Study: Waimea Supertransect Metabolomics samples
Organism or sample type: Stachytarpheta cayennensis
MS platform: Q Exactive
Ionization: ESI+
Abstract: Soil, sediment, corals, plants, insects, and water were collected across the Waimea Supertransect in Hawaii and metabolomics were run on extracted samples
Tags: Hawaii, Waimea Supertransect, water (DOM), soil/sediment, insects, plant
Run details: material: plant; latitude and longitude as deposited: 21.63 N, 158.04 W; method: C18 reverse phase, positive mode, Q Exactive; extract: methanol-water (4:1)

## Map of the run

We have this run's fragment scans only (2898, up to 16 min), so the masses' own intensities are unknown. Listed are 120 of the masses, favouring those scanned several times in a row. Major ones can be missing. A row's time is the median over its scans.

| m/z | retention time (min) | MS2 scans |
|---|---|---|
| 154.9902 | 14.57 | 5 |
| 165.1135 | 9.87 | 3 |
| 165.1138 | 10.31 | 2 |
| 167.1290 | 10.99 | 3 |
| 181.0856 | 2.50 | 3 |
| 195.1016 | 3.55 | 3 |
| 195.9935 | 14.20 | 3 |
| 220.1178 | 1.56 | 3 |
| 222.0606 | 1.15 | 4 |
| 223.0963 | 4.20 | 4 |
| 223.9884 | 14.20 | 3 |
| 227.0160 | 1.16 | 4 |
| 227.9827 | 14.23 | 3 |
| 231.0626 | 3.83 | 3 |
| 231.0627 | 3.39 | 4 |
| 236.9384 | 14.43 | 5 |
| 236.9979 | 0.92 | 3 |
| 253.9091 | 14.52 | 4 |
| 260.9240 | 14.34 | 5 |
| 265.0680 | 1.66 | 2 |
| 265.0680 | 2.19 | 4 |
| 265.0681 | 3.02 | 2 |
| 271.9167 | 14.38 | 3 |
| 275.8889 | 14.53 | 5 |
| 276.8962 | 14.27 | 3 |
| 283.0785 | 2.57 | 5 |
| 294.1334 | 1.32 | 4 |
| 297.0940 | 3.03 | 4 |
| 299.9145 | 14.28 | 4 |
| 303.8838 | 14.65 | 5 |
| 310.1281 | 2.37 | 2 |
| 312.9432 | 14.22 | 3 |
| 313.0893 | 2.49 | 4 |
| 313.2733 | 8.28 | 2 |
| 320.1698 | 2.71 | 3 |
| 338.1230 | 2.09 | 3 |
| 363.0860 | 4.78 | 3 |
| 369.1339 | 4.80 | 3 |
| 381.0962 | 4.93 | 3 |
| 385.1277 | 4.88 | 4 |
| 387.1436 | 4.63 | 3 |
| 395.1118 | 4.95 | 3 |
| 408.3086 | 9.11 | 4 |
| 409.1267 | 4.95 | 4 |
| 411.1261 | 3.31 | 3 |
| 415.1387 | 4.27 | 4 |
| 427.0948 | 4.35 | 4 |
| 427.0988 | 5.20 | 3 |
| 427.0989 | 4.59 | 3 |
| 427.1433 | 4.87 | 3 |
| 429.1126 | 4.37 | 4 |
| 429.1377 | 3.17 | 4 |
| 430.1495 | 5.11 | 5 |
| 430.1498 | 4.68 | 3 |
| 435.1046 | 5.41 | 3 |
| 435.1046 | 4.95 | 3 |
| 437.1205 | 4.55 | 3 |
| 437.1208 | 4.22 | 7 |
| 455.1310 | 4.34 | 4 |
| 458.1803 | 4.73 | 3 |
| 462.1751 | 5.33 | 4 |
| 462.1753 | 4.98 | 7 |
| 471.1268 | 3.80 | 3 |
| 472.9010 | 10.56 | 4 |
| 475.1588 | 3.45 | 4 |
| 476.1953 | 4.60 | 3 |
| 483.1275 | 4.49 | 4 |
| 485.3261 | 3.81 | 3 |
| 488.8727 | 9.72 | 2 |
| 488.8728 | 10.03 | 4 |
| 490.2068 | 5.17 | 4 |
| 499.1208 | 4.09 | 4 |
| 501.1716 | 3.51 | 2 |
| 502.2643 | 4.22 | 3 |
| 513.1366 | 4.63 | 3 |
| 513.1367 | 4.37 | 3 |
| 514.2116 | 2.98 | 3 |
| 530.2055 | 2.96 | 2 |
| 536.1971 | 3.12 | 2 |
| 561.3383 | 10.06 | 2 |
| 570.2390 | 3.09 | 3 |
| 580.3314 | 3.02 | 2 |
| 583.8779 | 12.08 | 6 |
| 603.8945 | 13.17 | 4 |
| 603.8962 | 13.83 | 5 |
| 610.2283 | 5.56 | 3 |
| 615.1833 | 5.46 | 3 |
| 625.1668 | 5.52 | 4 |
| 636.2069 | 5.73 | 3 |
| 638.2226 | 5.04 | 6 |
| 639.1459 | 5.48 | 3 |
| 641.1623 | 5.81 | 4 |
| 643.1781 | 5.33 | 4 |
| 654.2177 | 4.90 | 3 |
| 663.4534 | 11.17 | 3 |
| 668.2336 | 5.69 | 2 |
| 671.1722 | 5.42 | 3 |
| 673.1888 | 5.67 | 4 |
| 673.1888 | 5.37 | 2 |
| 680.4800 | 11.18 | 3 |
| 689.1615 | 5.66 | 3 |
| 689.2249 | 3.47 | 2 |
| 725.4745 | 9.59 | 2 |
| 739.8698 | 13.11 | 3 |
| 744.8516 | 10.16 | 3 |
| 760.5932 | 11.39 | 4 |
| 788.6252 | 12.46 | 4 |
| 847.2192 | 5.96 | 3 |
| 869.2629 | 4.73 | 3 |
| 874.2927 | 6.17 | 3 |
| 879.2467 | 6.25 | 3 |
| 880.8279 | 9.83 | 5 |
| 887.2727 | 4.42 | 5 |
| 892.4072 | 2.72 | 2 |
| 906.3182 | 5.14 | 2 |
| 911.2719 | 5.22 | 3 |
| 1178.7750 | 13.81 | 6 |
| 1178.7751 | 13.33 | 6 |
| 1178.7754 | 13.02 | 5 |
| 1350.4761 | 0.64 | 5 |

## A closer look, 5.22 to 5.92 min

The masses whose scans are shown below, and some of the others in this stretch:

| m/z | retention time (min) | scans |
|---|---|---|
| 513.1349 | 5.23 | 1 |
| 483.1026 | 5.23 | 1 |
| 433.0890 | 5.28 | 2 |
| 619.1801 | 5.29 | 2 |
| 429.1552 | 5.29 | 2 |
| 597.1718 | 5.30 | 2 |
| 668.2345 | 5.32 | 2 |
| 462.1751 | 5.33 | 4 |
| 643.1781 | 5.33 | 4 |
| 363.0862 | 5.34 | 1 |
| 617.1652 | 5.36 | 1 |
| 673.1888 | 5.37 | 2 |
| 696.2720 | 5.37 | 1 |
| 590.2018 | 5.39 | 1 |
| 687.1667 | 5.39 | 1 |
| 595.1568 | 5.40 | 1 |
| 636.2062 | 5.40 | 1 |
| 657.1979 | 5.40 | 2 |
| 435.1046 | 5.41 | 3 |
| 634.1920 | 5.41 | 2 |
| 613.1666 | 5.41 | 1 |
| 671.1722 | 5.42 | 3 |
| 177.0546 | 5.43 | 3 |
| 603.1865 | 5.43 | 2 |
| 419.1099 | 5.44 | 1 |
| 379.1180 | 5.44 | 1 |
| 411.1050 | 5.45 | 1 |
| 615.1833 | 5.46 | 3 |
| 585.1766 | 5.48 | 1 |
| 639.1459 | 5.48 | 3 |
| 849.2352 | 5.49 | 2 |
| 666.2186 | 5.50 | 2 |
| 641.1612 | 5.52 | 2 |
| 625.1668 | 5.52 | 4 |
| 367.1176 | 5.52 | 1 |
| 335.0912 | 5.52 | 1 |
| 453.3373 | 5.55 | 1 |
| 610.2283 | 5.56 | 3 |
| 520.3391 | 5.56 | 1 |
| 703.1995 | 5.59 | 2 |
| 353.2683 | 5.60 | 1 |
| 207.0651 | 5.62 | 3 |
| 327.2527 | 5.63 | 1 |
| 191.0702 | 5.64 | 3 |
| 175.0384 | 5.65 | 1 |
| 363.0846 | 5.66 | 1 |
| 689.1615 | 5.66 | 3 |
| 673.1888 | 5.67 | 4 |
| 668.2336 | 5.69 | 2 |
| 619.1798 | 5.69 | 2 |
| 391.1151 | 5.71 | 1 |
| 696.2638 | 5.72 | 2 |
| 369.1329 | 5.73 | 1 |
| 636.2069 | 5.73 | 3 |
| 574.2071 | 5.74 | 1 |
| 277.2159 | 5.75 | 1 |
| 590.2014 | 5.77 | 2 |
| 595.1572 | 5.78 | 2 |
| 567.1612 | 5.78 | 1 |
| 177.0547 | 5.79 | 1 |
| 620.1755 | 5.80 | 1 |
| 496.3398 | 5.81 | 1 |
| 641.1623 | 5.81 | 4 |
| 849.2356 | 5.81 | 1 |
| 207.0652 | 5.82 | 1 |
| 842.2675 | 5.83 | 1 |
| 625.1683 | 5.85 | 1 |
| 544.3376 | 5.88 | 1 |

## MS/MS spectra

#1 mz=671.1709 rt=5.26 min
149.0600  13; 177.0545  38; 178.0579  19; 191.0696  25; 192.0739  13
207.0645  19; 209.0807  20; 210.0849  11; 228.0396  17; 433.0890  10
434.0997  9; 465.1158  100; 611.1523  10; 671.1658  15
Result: Ion formula probably C34H32NaO13+. A better scan would help confirm this.
Peak formulas, by exact mass:
611.1523 C32H28NaO11+ (loss of C2H4O2)
465.1158 C23H22NaO9+
228.0396 C11H9NaO4+•
209.0807 C11H13O4+
177.0545 C10H9O3+
149.0600 C9H9O2+

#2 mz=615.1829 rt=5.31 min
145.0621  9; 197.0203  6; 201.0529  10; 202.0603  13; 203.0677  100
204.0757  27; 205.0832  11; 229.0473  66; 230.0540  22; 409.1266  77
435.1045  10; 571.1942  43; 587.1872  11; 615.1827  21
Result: Ion C32H32NaO11+, likely [M+Na]+ of C32H32O11; structure open.
Peak formulas, by exact mass:
615.1827 C32H32NaO11+ (precursor)
571.1942 C31H32NaO9+ (loss of CO2)
409.1266 C21H22NaO7+
229.0473 C11H10NaO4+
205.0832 C10H14NaO3+
204.0757 C10H13NaO3+•
203.0677 C10H12NaO3+
202.0603 C10H11NaO3+•
201.0529 C10H10NaO3+
145.0621 C8H10NaO+

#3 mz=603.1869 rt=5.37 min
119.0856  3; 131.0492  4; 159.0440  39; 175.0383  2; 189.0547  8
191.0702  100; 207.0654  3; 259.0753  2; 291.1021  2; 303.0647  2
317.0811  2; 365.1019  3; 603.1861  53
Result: Formula candidates: C33H31O11+ 0.30. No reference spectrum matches.

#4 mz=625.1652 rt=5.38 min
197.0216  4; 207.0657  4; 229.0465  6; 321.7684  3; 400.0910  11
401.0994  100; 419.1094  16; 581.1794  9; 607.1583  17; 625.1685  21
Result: Formula candidates: C30H29N2O13+ 0.32. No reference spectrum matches.

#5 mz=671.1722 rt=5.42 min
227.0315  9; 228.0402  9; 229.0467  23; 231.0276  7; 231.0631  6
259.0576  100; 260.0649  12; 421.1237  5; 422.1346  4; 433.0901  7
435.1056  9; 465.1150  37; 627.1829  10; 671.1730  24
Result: Ion formula probably C34H32NaO13+.
Peak formulas, by exact mass:
671.1730 C34H32NaO13+ (precursor)
435.1056 C22H20NaO8+
433.0901 C22H18NaO8+
421.1237 C31H17O2+
259.0576 C12H12NaO5+
231.0631 C11H12NaO4+
231.0276 C10H8NaO5+
227.0315 C11H8NaO4+

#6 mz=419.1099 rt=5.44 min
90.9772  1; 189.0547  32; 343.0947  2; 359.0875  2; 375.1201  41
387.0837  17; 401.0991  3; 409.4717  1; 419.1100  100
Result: Ion C22H20NaO7+, likely [M+Na]+ of C22H20O7; structure open.
Peak formulas, by exact mass:
419.1100 C22H20NaO7+ (precursor)
387.0837 C21H16NaO6+ (loss of CH4O)
375.1201 C21H20NaO5+ (loss of CO2)
343.0947 C20H16NaO4+ (loss of C2H4O3)
189.0547 C11H9O3+

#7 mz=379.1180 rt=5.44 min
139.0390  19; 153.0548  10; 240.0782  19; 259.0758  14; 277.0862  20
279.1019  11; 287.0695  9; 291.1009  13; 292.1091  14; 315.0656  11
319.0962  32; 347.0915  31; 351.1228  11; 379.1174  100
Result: Composition C22H19O6+; not identified further.
Peak formulas, by exact mass:
379.1174 C22H19O6+ (precursor)
351.1228 C21H19O5+ (loss of CO)
347.0915 C21H15O5+ (loss of CH4O)
315.0656 C20H11O4+
279.1019 C18H15O3+
277.0862 C18H13O3+
259.0758 C18H11O2+
240.0782 C15H12O3+•
153.0548 C8H9O3+
139.0390 C7H7O3+

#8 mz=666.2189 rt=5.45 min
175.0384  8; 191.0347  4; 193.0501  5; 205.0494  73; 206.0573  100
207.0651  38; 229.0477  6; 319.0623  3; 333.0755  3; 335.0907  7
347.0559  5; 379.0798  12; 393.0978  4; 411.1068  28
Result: Ion formula probably C34H36NO13+. This ion alone may not settle the call.
Peak formulas, by exact mass:
347.0559 C20H11O6+
207.0651 C11H11O4+
206.0573 C11H10O4+•
205.0494 C11H9O4+
193.0501 C10H9O4+
191.0347 C10H7O4+
175.0384 C10H7O3+

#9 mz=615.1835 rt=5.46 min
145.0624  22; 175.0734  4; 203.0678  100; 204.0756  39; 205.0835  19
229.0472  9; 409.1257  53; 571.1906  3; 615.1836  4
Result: Ion formula probably C32H32NaO11+. A better scan would help confirm this.
Peak formulas, by exact mass:
615.1836 C32H32NaO11+ (precursor)
409.1257 C21H22NaO7+
229.0472 C11H10NaO4+
205.0835 C10H14NaO3+
204.0756 C10H13NaO3+•
203.0678 C10H12NaO3+
145.0624 C8H10NaO+

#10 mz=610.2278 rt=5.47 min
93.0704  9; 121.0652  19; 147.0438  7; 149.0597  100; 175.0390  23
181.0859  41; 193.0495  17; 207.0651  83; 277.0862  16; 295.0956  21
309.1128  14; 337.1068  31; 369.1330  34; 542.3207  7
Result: Ion C32H36NO11+, likely [M+NH4]+ of C32H32O11; structure open.
Peak formulas, by exact mass:
309.1128 C19H17O4+
277.0862 C18H13O3+
207.0651 C11H11O4+
193.0495 C10H9O4+
181.0859 C10H13O3+
175.0390 C10H7O3+
149.0597 C9H9O2+
147.0438 C9H7O2+
121.0652 C8H9O+
93.0704 C7H9+

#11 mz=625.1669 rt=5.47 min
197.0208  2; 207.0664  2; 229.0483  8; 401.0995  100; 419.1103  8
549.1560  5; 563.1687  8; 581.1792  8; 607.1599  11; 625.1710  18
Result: Ion formula probably C33H30NaO11+. This ion alone may not settle the call.
Peak formulas, by exact mass:
625.1710 C33H30NaO11+ (precursor)
607.1599 C33H28NaO10+ (loss of H2O)
581.1792 C32H30NaO9+ (loss of CO2)
563.1687 C32H28NaO8+ (loss of CH2O3)
549.1560 C33H25O8+
419.1103 C22H20NaO7+
401.0995 C22H18NaO6+
229.0483 C11H10NaO4+

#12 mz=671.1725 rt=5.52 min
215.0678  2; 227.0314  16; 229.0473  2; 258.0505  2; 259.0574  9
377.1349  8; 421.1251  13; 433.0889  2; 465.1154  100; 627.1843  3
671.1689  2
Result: Ion C34H32NaO13+, likely [M+Na]+ of C34H32O13; structure open.
Peak formulas, by exact mass:
671.1689 C34H32NaO13+ (precursor)
465.1154 C23H22NaO9+
259.0574 C12H12NaO5+
227.0314 C11H8NaO4+

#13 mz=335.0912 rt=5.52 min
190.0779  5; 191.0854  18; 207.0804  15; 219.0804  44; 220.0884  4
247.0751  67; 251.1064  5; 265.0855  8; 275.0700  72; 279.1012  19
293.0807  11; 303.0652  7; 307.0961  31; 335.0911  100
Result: Composition C20H15O5+; not identified further.
Peak formulas, by exact mass:
335.0911 C20H15O5+ (precursor)
303.0652 C19H11O4+ (loss of CH4O)
293.0807 C18H13O4+ (loss of C2H2O)
275.0700 C18H11O3+ (loss of C2H4O2)
251.1064 C17H15O2+ (loss of C3O3)
247.0751 C17H11O2+ (loss of C3H4O3)
219.0804 C16H11O+
207.0804 C15H11O+
191.0854 C15H11+

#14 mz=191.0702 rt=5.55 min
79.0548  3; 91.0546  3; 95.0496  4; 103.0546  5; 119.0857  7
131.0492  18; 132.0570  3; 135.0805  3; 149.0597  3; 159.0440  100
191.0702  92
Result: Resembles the [M+H-H2O]+ spectrum of Sinapyl alcohol (COc1cc(C=CCO)cc(OC)c1O, m/z 193.0859); the precursor differs by -H2. That gives C11H11O3+. Treat the relationship as a lead only.
Peak formulas, by exact mass:
191.0702 C11H11O3+ (precursor)
159.0440 C10H7O2+ (loss of CH4O)
149.0597 C9H9O2+ (loss of C2H2O)
135.0805 C9H11O+ (loss of C2O2)
131.0492 C9H7O+ (loss of C2H4O2)
119.0857 C9H11+ (loss of C2O3)
103.0546 C8H7+ (loss of C3H4O3)
95.0496 C6H7O+ (loss of C5H4O2)
91.0546 C7H7+
79.0548 C6H7+

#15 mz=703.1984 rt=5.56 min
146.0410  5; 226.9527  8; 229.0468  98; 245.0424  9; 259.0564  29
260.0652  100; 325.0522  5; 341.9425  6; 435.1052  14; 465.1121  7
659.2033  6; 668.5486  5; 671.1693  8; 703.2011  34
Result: Formula only (level 4): C30H34ClF3N4O10, [M+H]+.

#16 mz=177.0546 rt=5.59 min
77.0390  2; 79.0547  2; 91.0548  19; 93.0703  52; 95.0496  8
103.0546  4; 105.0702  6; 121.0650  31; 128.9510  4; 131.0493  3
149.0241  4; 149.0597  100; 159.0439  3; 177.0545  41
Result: Composition C10H9O3+; not identified further.
Peak formulas, by exact mass:
177.0545 C10H9O3+ (precursor)
149.0597 C9H9O2+ (loss of CO)
121.0650 C8H9O+ (loss of C2O2)
105.0702 C8H9+ (loss of C2O3)
95.0496 C6H7O+ (loss of C4H2O2)
93.0703 C7H9+ (loss of C3O3)
91.0548 C7H7+ (loss of C3H2O3)

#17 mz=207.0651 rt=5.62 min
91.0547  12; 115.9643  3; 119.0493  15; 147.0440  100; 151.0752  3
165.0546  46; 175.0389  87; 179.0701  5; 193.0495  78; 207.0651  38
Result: Composition C11H11O4+; not identified further.
Peak formulas, by exact mass:
207.0651 C11H11O4+ (precursor)
193.0495 C10H9O4+ (loss of CH2)
179.0701 C10H11O3+ (loss of CO)
175.0389 C10H7O3+ (loss of CH4O)
165.0546 C9H9O3+ (loss of C2H2O)
147.0440 C9H7O2+ (loss of C2H4O2)
119.0493 C8H7O+ (loss of C3H4O3)
91.0547 C7H7+

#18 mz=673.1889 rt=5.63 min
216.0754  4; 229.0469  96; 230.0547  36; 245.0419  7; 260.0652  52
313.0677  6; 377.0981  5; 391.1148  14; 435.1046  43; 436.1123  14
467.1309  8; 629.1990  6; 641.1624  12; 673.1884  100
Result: Ion C34H34NaO13+, likely [M+Na]+ of C34H34O13; structure open.
Peak formulas, by exact mass:
673.1884 C34H34NaO13+ (precursor)
629.1990 C33H34NaO11+ (loss of CO2)
260.0652 C12H13NaO5+•
245.0419 C11H10NaO5+
230.0547 C11H11NaO4+•
229.0469 C11H10NaO4+

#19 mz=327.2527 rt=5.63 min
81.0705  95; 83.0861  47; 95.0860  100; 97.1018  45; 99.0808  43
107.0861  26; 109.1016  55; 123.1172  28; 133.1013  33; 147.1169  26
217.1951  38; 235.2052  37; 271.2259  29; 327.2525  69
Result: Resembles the [M+H]+ spectrum of MG 18:2 (m/z 355.2843); the precursor differs by -C2H4. Likely C19H34O4, observed as [M+H]+. Most simply C2H4 fewer (chain two carbons shorter), position undetermined. Treat the relationship as a lead only.
Peak formulas, by exact mass:
327.2525 C19H35O4+ (precursor)
217.1951 C16H25+
147.1169 C11H15+
133.1013 C10H13+
123.1172 C9H15+
109.1016 C8H13+
107.0861 C8H11+
99.0808 C6H11O+
97.1018 C7H13+
95.0860 C7H11+
83.0861 C6H11+
81.0705 C6H9+

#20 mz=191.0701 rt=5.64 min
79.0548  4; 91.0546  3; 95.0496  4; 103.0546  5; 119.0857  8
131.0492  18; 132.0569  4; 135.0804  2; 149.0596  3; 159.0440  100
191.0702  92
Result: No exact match. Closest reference: Sinapyl alcohol, COc1cc(C=CCO)cc(OC)c1O ([M+H-H2O]+ 193.0859), shifted by -2.0157 (-H2). That gives C11H11O3+. The formula is firmer than the structure.
Peak formulas, by exact mass:
191.0702 C11H11O3+ (precursor)
159.0440 C10H7O2+ (loss of CH4O)
149.0596 C9H9O2+ (loss of C2H2O)
135.0804 C9H11O+ (loss of C2O2)
131.0492 C9H7O+ (loss of C2H4O2)
119.0857 C9H11+ (loss of C2O3)
103.0546 C8H7+ (loss of C3H4O3)
95.0496 C6H7O+ (loss of C5H4O2)
91.0546 C7H7+
79.0548 C6H7+

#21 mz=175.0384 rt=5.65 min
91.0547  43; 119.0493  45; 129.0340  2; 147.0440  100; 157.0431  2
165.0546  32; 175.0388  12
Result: Composition C10H7O3+; not identified further.
Peak formulas, by exact mass:
175.0388 C10H7O3+ (precursor)
147.0440 C9H7O2+ (loss of CO)
119.0493 C8H7O+ (loss of C2O2)
91.0547 C7H7+ (loss of C3O3)

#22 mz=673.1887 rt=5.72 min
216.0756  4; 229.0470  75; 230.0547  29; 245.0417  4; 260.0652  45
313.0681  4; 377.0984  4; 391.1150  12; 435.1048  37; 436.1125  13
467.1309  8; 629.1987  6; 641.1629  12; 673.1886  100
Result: Ion C34H34NaO13+, likely [M+Na]+ of C34H34O13; structure open.
Peak formulas, by exact mass:
673.1886 C34H34NaO13+ (precursor)
641.1629 C33H30NaO12+ (loss of CH4O)
435.1048 C22H20NaO8+
391.1150 C21H20NaO6+
313.0681 C15H14NaO6+
260.0652 C12H13NaO5+•
245.0417 C11H10NaO5+
230.0547 C11H11NaO4+•
229.0470 C11H10NaO4+

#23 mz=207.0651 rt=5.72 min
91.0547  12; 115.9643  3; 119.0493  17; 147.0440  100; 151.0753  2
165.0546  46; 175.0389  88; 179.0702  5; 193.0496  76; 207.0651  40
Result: Composition C11H11O4+; not identified further.
Peak formulas, by exact mass:
207.0651 C11H11O4+ (precursor)
193.0496 C10H9O4+ (loss of CH2)
179.0702 C10H11O3+ (loss of CO)
175.0389 C10H7O3+ (loss of CH4O)
165.0546 C9H9O3+ (loss of C2H2O)
147.0440 C9H7O2+ (loss of C2H4O2)
119.0493 C8H7O+ (loss of C3H4O3)
91.0547 C7H7+

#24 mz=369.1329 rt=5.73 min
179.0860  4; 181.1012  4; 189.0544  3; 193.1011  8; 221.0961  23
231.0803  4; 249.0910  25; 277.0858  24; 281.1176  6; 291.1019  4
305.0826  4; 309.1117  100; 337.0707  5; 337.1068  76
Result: Ion C21H21O6+, likely [M+H]+ of C21H20O6; structure open.

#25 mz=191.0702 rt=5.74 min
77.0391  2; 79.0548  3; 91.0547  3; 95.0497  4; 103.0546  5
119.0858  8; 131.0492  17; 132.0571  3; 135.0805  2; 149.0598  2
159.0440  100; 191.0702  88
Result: Level 3: related to the [M+H-H2O]+ ion of Sinapyl alcohol, COc1cc(C=CCO)cc(OC)c1O, with -H2 (-2.0157 Da). Ion formula C11H11O3+. The formula is firmer than the structure.
Peak formulas, by exact mass:
191.0702 C11H11O3+ (precursor)
159.0440 C10H7O2+ (loss of CH4O)
149.0598 C9H9O2+ (loss of C2H2O)
135.0805 C9H11O+ (loss of C2O2)
131.0492 C9H7O+ (loss of C2H4O2)
119.0858 C9H11+ (loss of C2O3)
103.0546 C8H7+ (loss of C3H4O3)
95.0497 C6H7O+ (loss of C5H4O2)
91.0547 C7H7+
79.0548 C6H7+
77.0391 C6H5+

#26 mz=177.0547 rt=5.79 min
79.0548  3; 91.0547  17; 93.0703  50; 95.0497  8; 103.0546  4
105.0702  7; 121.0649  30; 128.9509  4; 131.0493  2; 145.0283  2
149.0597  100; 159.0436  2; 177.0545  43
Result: Composition C10H9O3+; not identified further.
Peak formulas, by exact mass:
177.0545 C10H9O3+ (precursor)
149.0597 C9H9O2+ (loss of CO)
121.0649 C8H9O+ (loss of C2O2)
105.0702 C8H9+ (loss of C2O3)
103.0546 C8H7+ (loss of C2H2O3)
95.0497 C6H7O+ (loss of C4H2O2)
93.0703 C7H9+ (loss of C3O3)
91.0547 C7H7+ (loss of C3H2O3)

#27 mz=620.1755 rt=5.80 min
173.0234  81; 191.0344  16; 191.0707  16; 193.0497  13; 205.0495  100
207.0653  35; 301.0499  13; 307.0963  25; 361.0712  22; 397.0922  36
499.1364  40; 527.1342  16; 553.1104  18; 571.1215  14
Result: Ion formula probably C32H30NO12+. This ion alone may not settle the call.
Peak formulas, by exact mass:
527.1342 C30H23O9+ (loss of C2H7NO3)
397.0922 C21H17O8+
361.0712 C21H13O6+
307.0963 C19H15O4+
207.0653 C11H11O4+
205.0495 C11H9O4+
193.0497 C10H9O4+
191.0707 C11H11O3+
191.0344 C10H7O4+

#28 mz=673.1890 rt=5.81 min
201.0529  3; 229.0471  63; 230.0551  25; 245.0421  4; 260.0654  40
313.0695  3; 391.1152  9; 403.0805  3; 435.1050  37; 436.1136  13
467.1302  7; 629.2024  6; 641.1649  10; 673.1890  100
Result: Ion C34H34NaO13+, likely [M+Na]+ of C34H34O13; structure open. Likely class: Benzene and substituted derivatives.
Peak formulas, by exact mass:
673.1890 C34H34NaO13+ (precursor)
641.1649 C33H30NaO12+ (loss of CH4O)
629.2024 C33H34NaO11+ (loss of CO2)
467.1302 C32H19O4+
436.1136 C22H21NaO8+•
435.1050 C22H20NaO8+
403.0805 C21H16NaO7+
391.1152 C21H20NaO6+
313.0695 C15H14NaO6+
260.0654 C12H13NaO5+•
245.0421 C11H10NaO5+
230.0551 C11H11NaO4+•
229.0471 C11H10NaO4+
201.0529 C10H10NaO3+

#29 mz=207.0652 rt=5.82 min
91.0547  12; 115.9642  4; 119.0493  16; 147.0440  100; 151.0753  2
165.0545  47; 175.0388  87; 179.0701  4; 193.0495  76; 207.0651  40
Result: Composition C11H11O4+; not identified further.
Peak formulas, by exact mass:
207.0651 C11H11O4+ (precursor)
193.0495 C10H9O4+ (loss of CH2)
175.0388 C10H7O3+ (loss of CH4O)
165.0545 C9H9O3+ (loss of C2H2O)
147.0440 C9H7O2+ (loss of C2H4O2)
119.0493 C8H7O+ (loss of C3H4O3)
91.0547 C7H7+

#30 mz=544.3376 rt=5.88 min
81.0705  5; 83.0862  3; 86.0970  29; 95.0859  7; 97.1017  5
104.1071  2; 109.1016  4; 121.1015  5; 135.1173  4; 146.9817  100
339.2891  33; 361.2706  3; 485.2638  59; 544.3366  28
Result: Probably LPC 18:1, C26H52NO7P, as [M+Na]+.
Peak formulas, by exact mass:
544.3366 C26H52NNaO7P+ (precursor)
485.2638 C23H43NaO7P+ (loss of C3H9N)
146.9817 C2H5NaO4P+
121.1015 C9H13+
97.1017 C7H13+
95.0859 C7H11+
86.0970 C5H12N+
81.0705 C6H9+

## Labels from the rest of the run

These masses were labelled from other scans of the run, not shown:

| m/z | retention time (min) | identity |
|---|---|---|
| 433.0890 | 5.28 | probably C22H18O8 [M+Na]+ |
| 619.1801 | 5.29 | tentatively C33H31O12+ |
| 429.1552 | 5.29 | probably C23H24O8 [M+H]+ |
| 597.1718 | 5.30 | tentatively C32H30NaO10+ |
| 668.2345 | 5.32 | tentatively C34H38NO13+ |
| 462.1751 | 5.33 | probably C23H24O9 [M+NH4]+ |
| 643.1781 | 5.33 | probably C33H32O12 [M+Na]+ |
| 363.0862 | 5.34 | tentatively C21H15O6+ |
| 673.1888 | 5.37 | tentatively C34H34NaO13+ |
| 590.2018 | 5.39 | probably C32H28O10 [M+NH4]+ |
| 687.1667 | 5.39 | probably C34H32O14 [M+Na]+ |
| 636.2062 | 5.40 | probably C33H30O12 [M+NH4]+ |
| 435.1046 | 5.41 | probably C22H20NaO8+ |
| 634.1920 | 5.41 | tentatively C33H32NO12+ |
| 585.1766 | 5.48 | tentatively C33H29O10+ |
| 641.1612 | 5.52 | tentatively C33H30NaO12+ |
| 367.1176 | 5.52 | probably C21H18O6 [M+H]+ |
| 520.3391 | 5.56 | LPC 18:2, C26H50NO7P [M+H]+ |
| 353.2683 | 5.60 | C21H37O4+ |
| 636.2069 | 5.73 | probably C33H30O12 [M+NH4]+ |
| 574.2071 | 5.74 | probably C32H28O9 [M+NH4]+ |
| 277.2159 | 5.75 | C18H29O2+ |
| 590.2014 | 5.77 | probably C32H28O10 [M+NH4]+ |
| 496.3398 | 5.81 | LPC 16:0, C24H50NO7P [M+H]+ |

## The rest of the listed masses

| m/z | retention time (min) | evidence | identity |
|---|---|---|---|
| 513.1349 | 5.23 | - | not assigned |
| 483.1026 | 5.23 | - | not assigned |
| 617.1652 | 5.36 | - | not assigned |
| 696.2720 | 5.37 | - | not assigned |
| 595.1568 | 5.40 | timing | probably [M+Na]+ of the molecule that gives 590.2018 (C32H28O10) |
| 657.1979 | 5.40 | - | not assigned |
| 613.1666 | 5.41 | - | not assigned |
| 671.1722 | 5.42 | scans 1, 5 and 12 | probably C34H32O13 [M+Na]+ |
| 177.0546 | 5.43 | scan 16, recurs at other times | C10H9O3+ (perhaps background, or a peak's tail) |
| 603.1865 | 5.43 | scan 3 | not assigned |
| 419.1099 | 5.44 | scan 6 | probably C22H20O7 [M+Na]+ |
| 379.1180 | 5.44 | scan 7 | C22H19O6+ |
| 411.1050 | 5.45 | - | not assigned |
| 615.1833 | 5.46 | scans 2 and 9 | probably C32H32O11 [M+Na]+ |
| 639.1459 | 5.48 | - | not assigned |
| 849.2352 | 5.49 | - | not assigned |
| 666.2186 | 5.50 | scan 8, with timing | probably [M+NH4]+ of the molecule that gives 671.1722 (C34H32O13) |
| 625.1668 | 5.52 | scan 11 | tentatively C33H30NaO11+ |
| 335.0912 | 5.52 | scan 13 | C20H15O5+ |
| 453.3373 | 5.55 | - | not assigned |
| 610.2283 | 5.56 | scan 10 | probably C32H32O11 [M+NH4]+ |
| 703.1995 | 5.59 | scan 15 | probably C30H34ClF3N4O10 [M+H]+ |
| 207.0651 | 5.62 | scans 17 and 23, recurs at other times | C11H11O4+ (perhaps background, or a peak's tail) |
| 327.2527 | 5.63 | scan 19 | probably C19H34O4 [M+H]+ |
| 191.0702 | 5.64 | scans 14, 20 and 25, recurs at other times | C11H11O3+ (perhaps background, or a peak's tail) |
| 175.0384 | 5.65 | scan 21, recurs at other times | C10H7O3+ (perhaps background, or a peak's tail) |
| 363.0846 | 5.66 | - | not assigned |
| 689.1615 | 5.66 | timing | probably [M+K]+ of the molecule that gives 673.1888 (C34H34O13) |
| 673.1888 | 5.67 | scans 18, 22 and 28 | probably C34H34O13 [M+Na]+ |
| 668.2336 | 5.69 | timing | probably [M+NH4]+ of the molecule that gives 673.1888 (C34H34O13) |
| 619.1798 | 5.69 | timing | probably [M+H]+ of the molecule that gives 636.2069 (C33H30O12) |
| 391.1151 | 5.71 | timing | probably [M+Na]+ of the molecule that gives 369.1329 (C21H20O6) |
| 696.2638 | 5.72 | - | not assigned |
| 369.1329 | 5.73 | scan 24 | probably C21H20O6 [M+H]+ |
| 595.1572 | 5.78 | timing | probably [M+Na]+ of the molecule that gives 590.2014 (C32H28O10) |
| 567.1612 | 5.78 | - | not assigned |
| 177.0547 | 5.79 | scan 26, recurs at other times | C10H9O3+ (perhaps background, or a peak's tail) |
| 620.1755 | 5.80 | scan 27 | tentatively C32H30NO12+ |
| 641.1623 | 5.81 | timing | probably [M+Na]+ of the molecule that gives 636.2069 (C33H30O12) |
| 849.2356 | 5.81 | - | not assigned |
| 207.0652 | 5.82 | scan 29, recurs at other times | C11H11O4+ (perhaps background, or a peak's tail) |
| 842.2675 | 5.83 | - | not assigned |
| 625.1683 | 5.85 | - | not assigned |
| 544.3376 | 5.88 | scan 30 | likely LPC 18:1, C26H52NO7P [M+Na]+ |

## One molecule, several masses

- At 5.39 min, 2 masses probably come from one molecule, C32H28O10: 590.2018 [M+NH4]+ and 595.1568 [M+Na]+.
- At 5.42 min, 2 masses probably come from one molecule, C34H32O13: 671.1722 [M+Na]+ and 666.2186 [M+NH4]+.
- At 5.67 min, 3 masses probably come from one molecule, C34H34O13: 673.1888 [M+Na]+, 668.2336 [M+NH4]+ and 689.1615 [M+K]+.
- At 5.73 min, 2 masses probably come from one molecule, C21H20O6: 369.1329 [M+H]+ and 391.1151 [M+Na]+.
- At 5.73 min, 3 masses probably come from one molecule, C33H30O12: 636.2069 [M+NH4]+, 619.1798 [M+H]+ and 641.1623 [M+Na]+.
- At 5.77 min, 2 masses probably come from one molecule, C32H28O10: 590.2014 [M+NH4]+ and 595.1572 [M+Na]+.